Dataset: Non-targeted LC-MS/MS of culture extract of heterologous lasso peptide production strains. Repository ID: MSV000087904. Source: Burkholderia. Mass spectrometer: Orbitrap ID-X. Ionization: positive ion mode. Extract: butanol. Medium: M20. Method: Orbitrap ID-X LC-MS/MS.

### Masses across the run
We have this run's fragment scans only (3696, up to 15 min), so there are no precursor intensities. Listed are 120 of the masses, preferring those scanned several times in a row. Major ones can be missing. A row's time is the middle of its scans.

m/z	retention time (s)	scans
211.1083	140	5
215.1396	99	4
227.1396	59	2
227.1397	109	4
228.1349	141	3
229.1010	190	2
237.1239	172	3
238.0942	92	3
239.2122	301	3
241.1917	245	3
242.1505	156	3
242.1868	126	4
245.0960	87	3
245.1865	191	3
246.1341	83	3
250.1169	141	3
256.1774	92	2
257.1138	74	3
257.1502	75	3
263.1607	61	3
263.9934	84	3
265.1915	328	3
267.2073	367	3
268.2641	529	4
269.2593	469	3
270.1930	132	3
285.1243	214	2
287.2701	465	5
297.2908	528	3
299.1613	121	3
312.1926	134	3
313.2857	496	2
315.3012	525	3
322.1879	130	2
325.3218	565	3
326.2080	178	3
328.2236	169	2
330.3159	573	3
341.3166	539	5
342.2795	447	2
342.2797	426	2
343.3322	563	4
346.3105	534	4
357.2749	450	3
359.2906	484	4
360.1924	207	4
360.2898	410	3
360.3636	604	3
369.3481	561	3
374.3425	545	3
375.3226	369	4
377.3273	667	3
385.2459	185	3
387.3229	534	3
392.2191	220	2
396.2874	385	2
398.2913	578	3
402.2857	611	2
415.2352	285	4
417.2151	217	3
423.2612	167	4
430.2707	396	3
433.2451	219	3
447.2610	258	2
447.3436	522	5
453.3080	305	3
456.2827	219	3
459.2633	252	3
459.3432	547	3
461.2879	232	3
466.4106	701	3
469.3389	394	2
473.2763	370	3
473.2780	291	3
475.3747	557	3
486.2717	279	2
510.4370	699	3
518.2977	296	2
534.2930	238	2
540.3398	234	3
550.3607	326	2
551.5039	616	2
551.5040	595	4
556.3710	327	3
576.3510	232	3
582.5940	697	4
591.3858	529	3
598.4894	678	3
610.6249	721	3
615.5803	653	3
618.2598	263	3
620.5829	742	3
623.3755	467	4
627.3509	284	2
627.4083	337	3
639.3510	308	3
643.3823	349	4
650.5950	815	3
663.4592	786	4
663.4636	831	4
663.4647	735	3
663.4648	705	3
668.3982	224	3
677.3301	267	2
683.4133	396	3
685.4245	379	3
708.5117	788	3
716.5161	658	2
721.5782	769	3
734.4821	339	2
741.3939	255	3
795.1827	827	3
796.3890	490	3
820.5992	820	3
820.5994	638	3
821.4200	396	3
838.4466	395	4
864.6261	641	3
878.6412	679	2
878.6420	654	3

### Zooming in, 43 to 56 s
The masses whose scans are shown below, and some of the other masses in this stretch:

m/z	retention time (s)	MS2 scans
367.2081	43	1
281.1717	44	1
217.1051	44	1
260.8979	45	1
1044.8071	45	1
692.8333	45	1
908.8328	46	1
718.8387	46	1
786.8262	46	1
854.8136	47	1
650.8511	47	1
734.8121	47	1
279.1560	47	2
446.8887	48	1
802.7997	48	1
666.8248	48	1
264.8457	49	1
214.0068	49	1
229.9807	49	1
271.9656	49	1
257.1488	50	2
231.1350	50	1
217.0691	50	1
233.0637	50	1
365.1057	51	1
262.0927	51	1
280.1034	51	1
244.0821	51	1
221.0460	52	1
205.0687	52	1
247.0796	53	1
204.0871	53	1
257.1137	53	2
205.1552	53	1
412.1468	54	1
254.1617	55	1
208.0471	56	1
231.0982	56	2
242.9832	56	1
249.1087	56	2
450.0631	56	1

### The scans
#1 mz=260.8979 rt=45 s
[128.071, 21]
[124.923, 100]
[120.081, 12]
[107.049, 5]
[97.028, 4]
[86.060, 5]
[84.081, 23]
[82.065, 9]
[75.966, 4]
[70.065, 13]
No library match. No confident formula.

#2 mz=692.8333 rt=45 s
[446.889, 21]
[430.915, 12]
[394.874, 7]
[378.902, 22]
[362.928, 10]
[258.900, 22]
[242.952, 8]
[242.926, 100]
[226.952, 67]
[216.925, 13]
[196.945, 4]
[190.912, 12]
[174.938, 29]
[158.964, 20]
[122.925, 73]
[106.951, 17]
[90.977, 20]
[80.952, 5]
Reads as inorganic or metal-containing ion. (p = 0.65)

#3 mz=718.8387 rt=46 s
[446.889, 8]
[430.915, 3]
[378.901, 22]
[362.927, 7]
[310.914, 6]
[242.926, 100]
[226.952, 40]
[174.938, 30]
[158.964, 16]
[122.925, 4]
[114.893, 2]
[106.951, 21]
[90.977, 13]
Probably not a sample metabolite as such: salt cluster ion, C10H10O20Na10K+. (p = 0.83)

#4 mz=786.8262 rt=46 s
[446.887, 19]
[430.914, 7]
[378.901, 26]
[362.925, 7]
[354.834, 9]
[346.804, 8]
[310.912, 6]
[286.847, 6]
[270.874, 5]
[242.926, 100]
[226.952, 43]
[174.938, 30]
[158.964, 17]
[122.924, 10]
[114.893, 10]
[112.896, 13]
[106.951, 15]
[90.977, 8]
Probably not a sample metabolite as such: salt cluster ion, C11H7O18F6Na9K+. (p = 0.91)

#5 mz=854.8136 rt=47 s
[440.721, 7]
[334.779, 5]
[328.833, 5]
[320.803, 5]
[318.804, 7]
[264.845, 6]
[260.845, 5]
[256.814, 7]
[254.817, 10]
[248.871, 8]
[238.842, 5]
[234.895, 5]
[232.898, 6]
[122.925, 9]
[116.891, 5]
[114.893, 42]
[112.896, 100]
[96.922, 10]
Probably not a sample metabolite as such: salt cluster ion, C12H12O24Na12K+. This scan alone may not settle the call. (p = 0.91)

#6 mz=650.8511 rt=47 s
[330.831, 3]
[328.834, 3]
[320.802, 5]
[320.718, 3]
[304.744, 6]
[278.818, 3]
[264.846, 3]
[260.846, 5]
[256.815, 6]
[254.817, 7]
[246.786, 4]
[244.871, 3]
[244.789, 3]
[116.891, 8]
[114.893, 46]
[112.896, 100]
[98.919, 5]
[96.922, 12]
Reads as inorganic or metal-containing ion. (p = 0.80)

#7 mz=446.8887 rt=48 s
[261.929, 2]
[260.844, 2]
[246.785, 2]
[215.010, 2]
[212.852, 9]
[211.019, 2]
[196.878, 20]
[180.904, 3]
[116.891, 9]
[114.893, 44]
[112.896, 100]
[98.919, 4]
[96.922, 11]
Reads as inorganic or metal-containing ion. (p = 0.80)

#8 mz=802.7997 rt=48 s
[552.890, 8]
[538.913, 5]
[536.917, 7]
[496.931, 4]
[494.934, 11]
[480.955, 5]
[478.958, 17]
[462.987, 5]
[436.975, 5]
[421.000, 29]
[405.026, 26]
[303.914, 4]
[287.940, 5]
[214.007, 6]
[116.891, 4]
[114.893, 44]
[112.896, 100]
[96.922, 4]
Probably not a sample metabolite as such: salt cluster ion, C11H7O18F6Na8K2+. This scan alone may not settle the call. (p = 0.91)

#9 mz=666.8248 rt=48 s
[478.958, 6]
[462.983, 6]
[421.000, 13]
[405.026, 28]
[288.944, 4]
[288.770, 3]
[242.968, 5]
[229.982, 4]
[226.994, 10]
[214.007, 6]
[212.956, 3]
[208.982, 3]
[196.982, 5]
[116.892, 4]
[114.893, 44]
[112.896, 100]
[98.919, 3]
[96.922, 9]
Reads as inorganic or metal-containing ion. (p = 0.65)

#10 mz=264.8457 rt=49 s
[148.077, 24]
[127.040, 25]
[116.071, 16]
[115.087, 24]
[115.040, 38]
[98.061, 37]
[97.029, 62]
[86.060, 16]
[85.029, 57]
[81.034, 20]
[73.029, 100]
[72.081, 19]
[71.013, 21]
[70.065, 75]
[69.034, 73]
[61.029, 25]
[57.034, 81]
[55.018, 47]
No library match. No confident formula. Fragments with one fitting formula: 61.029 C2H5O2+, 57.034 C3H5O+, 55.018 C3H3O+.

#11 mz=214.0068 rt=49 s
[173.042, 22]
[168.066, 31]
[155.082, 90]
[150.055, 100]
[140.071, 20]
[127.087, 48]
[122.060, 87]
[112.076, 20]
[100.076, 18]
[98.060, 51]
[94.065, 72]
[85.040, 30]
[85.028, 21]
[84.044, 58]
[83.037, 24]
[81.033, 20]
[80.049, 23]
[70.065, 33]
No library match. No confident formula.

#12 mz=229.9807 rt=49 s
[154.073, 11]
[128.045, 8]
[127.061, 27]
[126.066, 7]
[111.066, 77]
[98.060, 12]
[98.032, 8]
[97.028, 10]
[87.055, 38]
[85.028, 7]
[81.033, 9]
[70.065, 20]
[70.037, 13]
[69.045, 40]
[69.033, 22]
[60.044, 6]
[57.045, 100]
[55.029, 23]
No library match. No confident formula.

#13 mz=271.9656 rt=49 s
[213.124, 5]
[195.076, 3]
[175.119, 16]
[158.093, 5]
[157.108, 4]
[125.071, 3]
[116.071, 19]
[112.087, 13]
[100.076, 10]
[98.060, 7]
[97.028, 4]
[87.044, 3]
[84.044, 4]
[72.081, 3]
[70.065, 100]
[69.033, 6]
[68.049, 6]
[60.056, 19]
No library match. No confident formula. Fragments with one fitting formula: 70.065 C4H8N+, 69.033 C4H5O+, 68.049 C4H6N+.

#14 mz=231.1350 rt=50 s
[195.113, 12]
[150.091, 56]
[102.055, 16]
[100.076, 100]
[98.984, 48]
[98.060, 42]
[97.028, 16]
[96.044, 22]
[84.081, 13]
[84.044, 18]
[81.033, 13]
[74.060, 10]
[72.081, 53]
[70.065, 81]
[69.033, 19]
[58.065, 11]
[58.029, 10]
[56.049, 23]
Best ion formula, uncertain: C10H19N2O4+. This spectrum alone may not be enough to confirm it. (p = 0.73).
Peak assignments:
195.113 C10H15N2O2+ (2 H2O lost)
150.091 C9H12NO+
102.055 C4H8NO2+
100.076 C5H10NO+
98.060 C5H8NO+
97.028 C5H5O2+
96.044 C5H6NO+
84.081 C5H10N+
84.044 C4H6NO+
81.033 C5H5O+
74.060 C3H8NO+
72.081 C4H10N+
70.065 C4H8N+
69.033 C4H5O+
58.065 C3H8N+
58.029 C2H4NO+
56.049 C3H6N+

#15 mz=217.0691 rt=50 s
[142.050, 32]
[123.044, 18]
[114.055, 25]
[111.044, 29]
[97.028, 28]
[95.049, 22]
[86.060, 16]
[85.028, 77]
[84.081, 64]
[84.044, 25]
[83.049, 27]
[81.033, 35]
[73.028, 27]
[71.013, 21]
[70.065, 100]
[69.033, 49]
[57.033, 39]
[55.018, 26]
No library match. No confident formula. Fragments with one fitting formula: 142.050 C6H8NO3+, 123.044 C7H7O2+, 114.055 C5H8NO2+, 111.044 C6H7O2+, 97.028 C5H5O2+, 95.049 C6H7O+, 86.060 C4H8NO+, 85.028 C4H5O2+, 84.044 C4H6NO+, 83.049 C5H7O+, 81.033 C5H5O+, 73.028 C3H5O2+, 71.013 C3H3O2+, 70.065 C4H8N+, 69.033 C4H5O+, 57.033 C3H5O+, 55.018 C3H3O+.

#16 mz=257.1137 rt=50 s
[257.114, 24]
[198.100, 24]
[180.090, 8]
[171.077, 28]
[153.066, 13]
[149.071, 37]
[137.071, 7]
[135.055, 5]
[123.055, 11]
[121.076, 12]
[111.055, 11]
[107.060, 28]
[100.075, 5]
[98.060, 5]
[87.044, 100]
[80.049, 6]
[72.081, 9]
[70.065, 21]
C11H17N2O5+; most likely C11H16N2O5 as [M+H]+. No structure assigned. (p = 0.72).
Peak assignments:
257.114 C11H17N2O5+ precursor
198.100 C9H14N2O3+•
171.077 C7H11N2O3+ (C4H6O2 lost)
153.066 C7H9N2O2+
149.071 C8H9N2O+
137.071 C7H9N2O+
135.055 C7H7N2O+
123.055 C6H7N2O+
121.076 C7H9N2+
111.055 C5H7N2O+
107.060 C6H7N2+
100.075 C5H10NO+
98.060 C5H8NO+
87.044 C4H7O2+
80.049 C5H6N+
72.081 C4H10N+
70.065 C4H8N+

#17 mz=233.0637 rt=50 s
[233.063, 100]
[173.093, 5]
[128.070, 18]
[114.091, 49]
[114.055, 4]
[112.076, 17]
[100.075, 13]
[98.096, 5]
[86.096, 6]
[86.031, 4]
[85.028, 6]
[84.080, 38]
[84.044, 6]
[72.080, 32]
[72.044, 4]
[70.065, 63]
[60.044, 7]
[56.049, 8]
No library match. No confident formula. Fragments with one fitting formula: 114.055 C5H8NO2+, 85.028 C4H5O2+, 84.044 C4H6NO+, 72.044 C3H6NO+, 70.065 C4H8N+, 60.044 C2H6NO+, 56.049 C3H6N+.

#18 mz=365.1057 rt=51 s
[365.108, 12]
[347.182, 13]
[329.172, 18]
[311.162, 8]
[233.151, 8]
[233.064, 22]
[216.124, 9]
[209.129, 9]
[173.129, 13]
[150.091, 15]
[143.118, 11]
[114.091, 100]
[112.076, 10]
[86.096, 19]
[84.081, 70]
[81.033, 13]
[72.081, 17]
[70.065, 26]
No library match. No confident formula. Fragments with one fitting formula: 150.091 C9H12NO+, 143.118 C7H15N2O+, 114.091 C6H12NO+, 112.076 C6H10NO+, 86.096 C5H12N+, 84.081 C5H10N+, 81.033 C5H5O+, 72.081 C4H10N+, 70.065 C4H8N+.

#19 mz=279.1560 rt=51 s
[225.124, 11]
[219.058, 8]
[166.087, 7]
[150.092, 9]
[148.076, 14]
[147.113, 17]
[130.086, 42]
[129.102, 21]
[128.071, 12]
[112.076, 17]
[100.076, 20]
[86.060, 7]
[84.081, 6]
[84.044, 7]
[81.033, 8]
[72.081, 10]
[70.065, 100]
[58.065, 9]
C11H23N2O6+; most likely C11H22N2O6 as [M+H]+. No structure assigned. (p = 0.90). Class: Carboxylic acids and derivatives. This scan alone may not settle the call.
Ranked candidates for C11H22N2O6 [M+H]+:
NC(CCCCNCC(=O)C(O)C(O)CO)C(=O)O: 36%
NC(CCCCNCC1(O)OCC(O)C1O)C(=O)O: 21%
none of these: 43%
Peak assignments:
225.124 C11H17N2O3+ (3 H2O lost)
166.087 C9H12NO2+
150.092 C9H12NO+
148.076 C9H10NO+
147.113 C6H15N2O2+
130.086 C6H12NO2+
129.102 C6H13N2O+
128.071 C6H10NO2+
112.076 C6H10NO+
100.076 C5H10NO+
86.060 C4H8NO+
84.081 C5H10N+
84.044 C4H6NO+
81.033 C5H5O+
72.081 C4H10N+
70.065 C4H8N+
58.065 C3H8N+

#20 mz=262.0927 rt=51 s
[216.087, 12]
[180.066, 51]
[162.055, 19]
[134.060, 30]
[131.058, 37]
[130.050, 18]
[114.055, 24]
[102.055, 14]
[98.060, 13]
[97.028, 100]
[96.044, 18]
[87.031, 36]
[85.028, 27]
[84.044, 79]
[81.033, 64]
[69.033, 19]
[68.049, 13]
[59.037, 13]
Ion formula C10H16NO7+; adduct and structure open. (p = 0.99).
Peak assignments:
216.087 C9H14NO5+ (CH2O2 lost)
180.066 C9H10NO3+
162.055 C9H8NO2+
134.060 C8H8NO+
130.050 C5H8NO3+
114.055 C5H8NO2+
102.055 C4H8NO2+
98.060 C5H8NO+
97.028 C5H5O2+
96.044 C5H6NO+
85.028 C4H5O2+
84.044 C4H6NO+
81.033 C5H5O+
69.033 C4H5O+
68.049 C4H6N+

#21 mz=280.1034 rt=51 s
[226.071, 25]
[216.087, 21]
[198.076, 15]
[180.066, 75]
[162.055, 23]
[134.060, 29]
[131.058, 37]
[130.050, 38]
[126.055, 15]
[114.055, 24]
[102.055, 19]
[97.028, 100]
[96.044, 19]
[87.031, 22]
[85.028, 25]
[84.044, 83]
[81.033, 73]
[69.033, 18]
C10H18NO8+; most likely C10H17NO8 as [M+H]+. No structure assigned. (p = 0.96). Class: Carboxylic acids and derivatives.
Ranked candidates for C10H17NO8 [M+H]+:
O=C(O)CCC(NCC1(O)OCC(O)C1O)C(=O)O (in silico): 7%
O=C(O)CCC(NCC(=O)C(O)C(O)CO)C(=O)O (in silico): 4%
NC(CCC(=O)O)C(=O)OCC1OC(O)C(O)C1O: 4%
none of these: 85%
Peak assignments:
226.071 C10H12NO5+ (3 H2O lost)
216.087 C9H14NO5+ (CH2O2 + H2O lost)
198.076 C9H12NO4+
180.066 C9H10NO3+
162.055 C9H8NO2+
134.060 C8H8NO+
130.050 C5H8NO3+
126.055 C6H8NO2+
114.055 C5H8NO2+
102.055 C4H8NO2+
97.028 C5H5O2+
96.044 C5H6NO+
85.028 C4H5O2+
84.044 C4H6NO+
81.033 C5H5O+
69.033 C4H5O+

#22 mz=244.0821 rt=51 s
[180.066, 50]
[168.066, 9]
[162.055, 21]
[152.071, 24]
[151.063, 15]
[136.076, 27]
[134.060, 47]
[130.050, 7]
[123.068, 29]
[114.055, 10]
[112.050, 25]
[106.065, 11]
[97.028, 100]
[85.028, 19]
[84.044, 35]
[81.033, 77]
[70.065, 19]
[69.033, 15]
Comes out with scan 21, and together they fit one molecule, C10H17NO8, as [M+H]+ there and [M+H-2H2O]+ here. The ion is then C10H14NO6+.
Peak assignments:
180.066 C9H10NO3+ (CH2O2 + H2O lost)
168.066 C8H10NO3+ (C2H4O3 lost)
162.055 C9H8NO2+
152.071 C8H10NO2+ (C2H4O4 lost)
151.063 C8H9NO2+•
136.076 C8H10NO+
134.060 C8H8NO+
130.050 C5H8NO3+
123.068 C7H9NO+•
114.055 C5H8NO2+
106.065 C7H8N+
97.028 C5H5O2+
85.028 C4H5O2+
84.044 C4H6NO+
81.033 C5H5O+
70.065 C4H8N+
69.033 C4H5O+

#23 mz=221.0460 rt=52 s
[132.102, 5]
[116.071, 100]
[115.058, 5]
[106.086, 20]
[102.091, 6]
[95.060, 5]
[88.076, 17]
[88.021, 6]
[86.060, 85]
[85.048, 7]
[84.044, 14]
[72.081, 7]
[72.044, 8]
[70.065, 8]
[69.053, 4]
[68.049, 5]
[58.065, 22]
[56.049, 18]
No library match. No confident formula. Fragments with one fitting formula: 56.049 C3H6N+.

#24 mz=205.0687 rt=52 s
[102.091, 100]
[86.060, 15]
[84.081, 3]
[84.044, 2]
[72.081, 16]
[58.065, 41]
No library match. No confident formula. Fragments with one fitting formula: 86.060 C4H8NO+, 58.065 C3H8N+.

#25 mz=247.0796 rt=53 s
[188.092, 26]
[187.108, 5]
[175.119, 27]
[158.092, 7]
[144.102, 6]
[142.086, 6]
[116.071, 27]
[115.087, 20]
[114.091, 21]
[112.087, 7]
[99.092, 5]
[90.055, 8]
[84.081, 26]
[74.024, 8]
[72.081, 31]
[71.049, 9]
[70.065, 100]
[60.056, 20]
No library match. No confident formula. Fragments with one fitting formula: 142.086 C7H12NO2+, 116.071 C5H10NO2+, 115.087 C5H11N2O+, 112.087 C5H10N3+, 99.092 C5H11N2+, 90.055 C3H8NO2+, 84.081 C5H10N+, 74.024 C2H4NO2+, 72.081 C4H10N+, 71.049 C4H7O+, 70.065 C4H8N+.

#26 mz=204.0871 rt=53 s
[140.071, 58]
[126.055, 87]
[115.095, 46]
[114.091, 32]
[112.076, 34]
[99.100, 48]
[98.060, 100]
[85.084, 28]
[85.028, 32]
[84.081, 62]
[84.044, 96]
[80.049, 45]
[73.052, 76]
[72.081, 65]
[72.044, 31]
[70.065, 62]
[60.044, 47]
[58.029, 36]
Ion formula C8H14NO5+; adduct and structure open. (p = 0.99).
Peak assignments:
140.071 C7H10NO2+ (CH2O2 + H2O lost)
126.055 C6H8NO2+ (C2H6O3 lost)
114.091 C6H12NO+ (C2H2O4 lost)
112.076 C6H10NO+ (C2H4O4 lost)
98.060 C5H8NO+
85.028 C4H5O2+
84.081 C5H10N+
84.044 C4H6NO+
80.049 C5H6N+
72.081 C4H10N+
72.044 C3H6NO+
70.065 C4H8N+
60.044 C2H6NO+
58.029 C2H4NO+

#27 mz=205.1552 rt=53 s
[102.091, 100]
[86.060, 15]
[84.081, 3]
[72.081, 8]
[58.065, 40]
Ion formula C9H21N2O3+; adduct and structure open. (p = 0.99).
Peak assignments:
102.091 C5H12NO+
86.060 C4H8NO+
72.081 C4H10N+
58.065 C3H8N+

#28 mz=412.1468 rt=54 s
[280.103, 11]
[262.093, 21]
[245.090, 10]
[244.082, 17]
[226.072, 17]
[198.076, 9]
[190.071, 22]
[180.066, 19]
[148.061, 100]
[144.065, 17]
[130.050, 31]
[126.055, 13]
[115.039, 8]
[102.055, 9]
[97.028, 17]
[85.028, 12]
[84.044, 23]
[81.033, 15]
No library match. Tentative formulas, best first: C16H30NO7S2+ 0.10. Neutral losses: C5H8O4 to 280.103. Fragments with one fitting formula: 144.065 C6H10NO3+, 130.050 C5H8NO3+, 126.055 C6H8NO2+, 115.039 C5H7O3+, 102.055 C4H8NO2+, 85.028 C4H5O2+, 84.044 C4H6NO+, 81.033 C5H5O+.

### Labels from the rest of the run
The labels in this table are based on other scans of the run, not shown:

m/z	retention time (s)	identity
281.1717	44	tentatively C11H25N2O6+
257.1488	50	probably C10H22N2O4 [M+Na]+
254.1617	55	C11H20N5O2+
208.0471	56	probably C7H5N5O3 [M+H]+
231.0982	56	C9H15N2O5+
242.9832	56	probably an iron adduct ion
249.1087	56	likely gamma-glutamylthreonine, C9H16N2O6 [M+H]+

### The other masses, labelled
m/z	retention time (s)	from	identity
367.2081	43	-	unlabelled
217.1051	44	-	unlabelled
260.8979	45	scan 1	unlabelled
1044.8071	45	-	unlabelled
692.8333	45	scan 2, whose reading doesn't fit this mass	unlabelled
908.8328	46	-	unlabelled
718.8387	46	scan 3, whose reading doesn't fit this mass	unlabelled
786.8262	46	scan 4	probably a salt cluster ion
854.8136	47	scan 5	probably a salt cluster ion
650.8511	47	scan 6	probably an inorganic or metal-containing ion
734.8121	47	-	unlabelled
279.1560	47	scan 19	probably C11H22N2O6 [M+H]+
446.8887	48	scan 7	probably an inorganic or metal-containing ion
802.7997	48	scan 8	probably a salt cluster ion
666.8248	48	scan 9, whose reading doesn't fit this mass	unlabelled
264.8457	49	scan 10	unlabelled
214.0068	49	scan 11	unlabelled
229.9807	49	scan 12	unlabelled
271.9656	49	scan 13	unlabelled
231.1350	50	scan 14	tentatively C10H19N2O4+
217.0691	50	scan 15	unlabelled
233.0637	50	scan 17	unlabelled
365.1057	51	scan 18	unlabelled
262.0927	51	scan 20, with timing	probably [M+H-H2O]+ of the molecule that gives 280.1034 (C10H17NO8)
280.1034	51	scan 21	probably C10H17NO8 [M+H]+
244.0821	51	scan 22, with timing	probably [M+H-2H2O]+ of the molecule that gives 280.1034 (C10H17NO8)
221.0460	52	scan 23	unlabelled
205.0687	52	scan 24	unlabelled
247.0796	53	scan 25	unlabelled
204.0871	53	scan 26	C8H14NO5+
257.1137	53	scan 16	probably C11H16N2O5 [M+H]+
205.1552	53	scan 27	C9H21N2O3+
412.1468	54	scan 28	unlabelled
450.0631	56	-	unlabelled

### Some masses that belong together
- At 51 s, 3 masses probably come from one molecule, C10H17NO8: 280.1034 [M+H]+, 262.0927 [M+H-H2O]+ and 244.0821 [M+H-2H2O]+.